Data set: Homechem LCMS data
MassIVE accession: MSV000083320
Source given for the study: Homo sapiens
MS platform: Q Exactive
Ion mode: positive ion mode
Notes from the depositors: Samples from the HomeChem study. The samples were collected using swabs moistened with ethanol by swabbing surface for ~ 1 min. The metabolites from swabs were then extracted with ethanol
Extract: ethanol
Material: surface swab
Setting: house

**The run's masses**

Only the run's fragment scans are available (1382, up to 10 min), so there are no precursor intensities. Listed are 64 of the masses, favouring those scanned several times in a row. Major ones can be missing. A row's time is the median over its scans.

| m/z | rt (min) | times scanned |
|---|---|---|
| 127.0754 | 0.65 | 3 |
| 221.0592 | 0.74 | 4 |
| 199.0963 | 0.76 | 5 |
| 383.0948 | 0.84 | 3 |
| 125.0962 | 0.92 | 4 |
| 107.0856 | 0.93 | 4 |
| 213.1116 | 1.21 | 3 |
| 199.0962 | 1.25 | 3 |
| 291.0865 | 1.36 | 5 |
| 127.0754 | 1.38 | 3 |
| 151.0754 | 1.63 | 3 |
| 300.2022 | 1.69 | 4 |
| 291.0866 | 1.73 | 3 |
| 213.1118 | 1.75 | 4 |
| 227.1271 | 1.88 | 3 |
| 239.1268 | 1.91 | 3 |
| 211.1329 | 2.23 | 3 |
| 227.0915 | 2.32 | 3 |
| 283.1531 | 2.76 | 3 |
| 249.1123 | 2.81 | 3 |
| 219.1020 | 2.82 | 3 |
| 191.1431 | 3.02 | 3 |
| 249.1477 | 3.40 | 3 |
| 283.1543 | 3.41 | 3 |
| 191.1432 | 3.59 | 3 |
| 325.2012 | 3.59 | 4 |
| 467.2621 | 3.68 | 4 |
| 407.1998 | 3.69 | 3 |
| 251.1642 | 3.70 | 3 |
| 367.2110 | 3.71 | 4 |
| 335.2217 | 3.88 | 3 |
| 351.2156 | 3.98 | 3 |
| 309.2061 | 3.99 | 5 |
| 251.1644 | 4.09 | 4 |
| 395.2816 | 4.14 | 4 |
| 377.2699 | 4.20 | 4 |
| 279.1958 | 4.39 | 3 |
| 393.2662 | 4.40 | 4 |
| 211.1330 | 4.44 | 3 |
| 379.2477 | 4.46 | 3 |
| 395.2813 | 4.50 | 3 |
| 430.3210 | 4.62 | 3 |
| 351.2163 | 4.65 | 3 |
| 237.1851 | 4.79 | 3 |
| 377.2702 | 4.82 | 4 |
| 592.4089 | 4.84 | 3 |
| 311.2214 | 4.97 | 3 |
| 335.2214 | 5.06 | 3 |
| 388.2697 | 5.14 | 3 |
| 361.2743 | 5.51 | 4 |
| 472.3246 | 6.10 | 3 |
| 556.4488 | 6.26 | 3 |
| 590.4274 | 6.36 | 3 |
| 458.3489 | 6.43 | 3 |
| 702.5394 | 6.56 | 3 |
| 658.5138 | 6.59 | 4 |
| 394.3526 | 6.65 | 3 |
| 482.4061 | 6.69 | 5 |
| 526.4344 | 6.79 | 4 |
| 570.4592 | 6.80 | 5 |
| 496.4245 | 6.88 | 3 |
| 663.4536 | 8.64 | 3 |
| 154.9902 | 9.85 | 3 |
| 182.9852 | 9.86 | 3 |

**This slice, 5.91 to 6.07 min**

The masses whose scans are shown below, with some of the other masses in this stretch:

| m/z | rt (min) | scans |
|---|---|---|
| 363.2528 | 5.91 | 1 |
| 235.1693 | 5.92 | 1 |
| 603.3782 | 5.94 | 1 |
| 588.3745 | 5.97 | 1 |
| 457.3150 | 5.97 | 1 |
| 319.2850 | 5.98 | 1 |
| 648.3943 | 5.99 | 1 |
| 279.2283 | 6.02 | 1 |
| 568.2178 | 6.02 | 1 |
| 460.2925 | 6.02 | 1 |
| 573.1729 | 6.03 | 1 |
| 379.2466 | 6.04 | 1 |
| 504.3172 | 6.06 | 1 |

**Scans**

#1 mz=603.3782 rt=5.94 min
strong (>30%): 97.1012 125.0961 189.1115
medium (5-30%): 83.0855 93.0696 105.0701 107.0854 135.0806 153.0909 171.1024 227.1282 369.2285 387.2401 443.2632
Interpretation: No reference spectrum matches. Formula: undetermined. Small ions: 171.1024 C9H15O3+, 107.0854 C8H11+, 105.0701 C8H9+, 97.1012 C7H13+, 93.0696 C7H9+, 83.0855 C6H11+.

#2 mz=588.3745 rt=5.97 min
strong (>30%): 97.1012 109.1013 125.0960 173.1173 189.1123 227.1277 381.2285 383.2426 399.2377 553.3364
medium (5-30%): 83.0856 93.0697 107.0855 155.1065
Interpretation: Best ion formula, uncertain: C30H54NO10+.
Fragment ions: 83.0856 C6H11+; 93.0697 C7H9+; 97.1012 C7H13+; 107.0855 C8H11+; 109.1013 C8H13+; 155.1065 C9H15O2+; 173.1173 C9H17O3+; 189.1123 C9H17O4+; 227.1277 C12H19O4+; 381.2285 C21H33O6+; 383.2426 C21H35O6+; 399.2377 C21H35O7+ (loss of C9H19NO3); 553.3364 C30H49O9+ (loss of H2O + NH3)

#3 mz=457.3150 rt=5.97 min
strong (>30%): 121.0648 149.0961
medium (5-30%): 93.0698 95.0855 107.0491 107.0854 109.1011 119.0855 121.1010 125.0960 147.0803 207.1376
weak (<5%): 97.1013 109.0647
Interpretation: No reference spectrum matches. Ranked ion formulas (unconfirmed): C25H45O7+, score 0.48. Small ions: 149.0961 C10H13O+, 121.1010 C9H13+, 121.0648 C8H9O+, 119.0855 C9H11+, 109.1011 C8H13+, 107.0854 C8H11+, 107.0491 C7H7O+, 95.0855 C7H11+, 93.0698 C7H9+.

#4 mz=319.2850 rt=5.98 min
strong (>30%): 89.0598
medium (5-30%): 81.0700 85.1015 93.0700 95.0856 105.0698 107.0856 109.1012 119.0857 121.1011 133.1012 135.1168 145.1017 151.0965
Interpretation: [M+H]+ of C18H38O4; probably Triethylene Glycol Monododecyl Ether, CCCCCCCCCCCCOCCOCCOCCO or a near isomer. Confidence 0.81. Class: Organooxygen compounds.
Ranked candidates for C18H38O4 [M+H]+: 0.36 Triethylene Glycol Monododecyl Ether, CCCCCCCCCCCCOCCOCCOCCO; 0.64 not listed
Fragment ions: 81.0700 C6H9+; 85.1015 C6H13+; 93.0700 C7H9+; 95.0856 C7H11+; 105.0698 C8H9+; 107.0856 C8H11+; 109.1012 C8H13+; 119.0857 C9H11+; 121.1011 C9H13+; 133.1012 C10H13+; 135.1168 C10H15+; 151.0965 C6H15O4+ (loss of C12H24)

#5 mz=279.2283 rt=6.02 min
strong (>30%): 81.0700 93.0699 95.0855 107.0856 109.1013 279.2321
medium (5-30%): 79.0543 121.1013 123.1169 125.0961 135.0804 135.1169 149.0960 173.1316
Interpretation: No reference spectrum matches. Formula: undetermined. Small ions: 79.0543 C6H7+.

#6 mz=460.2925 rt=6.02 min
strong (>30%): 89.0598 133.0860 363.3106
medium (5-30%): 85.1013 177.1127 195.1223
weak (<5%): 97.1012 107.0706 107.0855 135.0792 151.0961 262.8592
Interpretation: [M+NH4]+ of C20H42O8S; probably CCCCCCCCCCCCOCCOCCOCCOCCOS(=O)(=O)O or a near isomer. Confidence 0.75. Class: Organic sulfuric acids and derivatives.
Fragment ions: 85.1013 C6H13+; 89.0598 C4H9O2+; 107.0855 C8H11+; 133.0860 C6H13O3+; 151.0961 C6H15O4+; 177.1127 C8H17O4+; 195.1223 C8H19O5+; 363.3106 C20H43O5+ (loss of H3NO3S)

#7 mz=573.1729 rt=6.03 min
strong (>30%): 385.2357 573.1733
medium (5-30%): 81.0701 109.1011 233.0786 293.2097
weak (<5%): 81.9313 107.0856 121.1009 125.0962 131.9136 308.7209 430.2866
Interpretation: Best ion formula, uncertain: C30H30NaO10+. This ion alone may not settle the call.

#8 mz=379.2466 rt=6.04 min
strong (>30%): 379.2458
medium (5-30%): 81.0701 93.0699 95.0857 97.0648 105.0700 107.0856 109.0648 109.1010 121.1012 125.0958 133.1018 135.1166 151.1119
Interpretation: Best ion formula, uncertain: C20H36NaO5+. This ion alone may not settle the call. Confidence 0.68.
Fragment ions: 81.0701 C6H9+; 93.0699 C7H9+; 95.0857 C7H11+; 97.0648 C6H9O+; 105.0700 C8H9+; 107.0856 C8H11+; 109.0648 C7H9O+; 109.1010 C8H13+; 121.1012 C9H13+; 133.1018 C10H13+; 135.1166 C10H15+; 151.1119 C10H15O+; 379.2458 C20H36NaO5+ precursor

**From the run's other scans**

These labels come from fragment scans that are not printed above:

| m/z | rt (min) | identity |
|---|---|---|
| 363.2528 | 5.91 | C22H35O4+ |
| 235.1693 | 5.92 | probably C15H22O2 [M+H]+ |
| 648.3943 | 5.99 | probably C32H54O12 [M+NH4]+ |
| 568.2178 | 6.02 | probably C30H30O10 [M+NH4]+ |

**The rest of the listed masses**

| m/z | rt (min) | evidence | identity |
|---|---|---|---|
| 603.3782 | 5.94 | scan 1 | not assigned |
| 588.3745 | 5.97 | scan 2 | tentatively C30H54NO10+ |
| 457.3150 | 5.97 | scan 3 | not assigned |
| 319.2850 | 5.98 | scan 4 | likely Triethylene Glycol Monododecyl Ether or an isomer, C18H38O4 [M+H]+, usually a lab contaminant |
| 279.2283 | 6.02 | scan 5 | not assigned |
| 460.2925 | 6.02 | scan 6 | likely CCCCCCCCCCCCOCCOCCOCCOCCOS(=O)(=O)O or an isomer, C20H42O8S [M+NH4]+, usually a lab contaminant |
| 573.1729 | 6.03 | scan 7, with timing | probably [M+Na]+ of the molecule that gives 568.2178 (C30H30O10) |
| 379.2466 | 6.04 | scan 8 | tentatively C20H36NaO5+ |
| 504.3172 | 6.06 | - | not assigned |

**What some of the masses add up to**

- At 6.02 min, 2 masses probably come from one molecule, C30H30O10: 568.2178 [M+NH4]+ and 573.1729 [M+Na]+.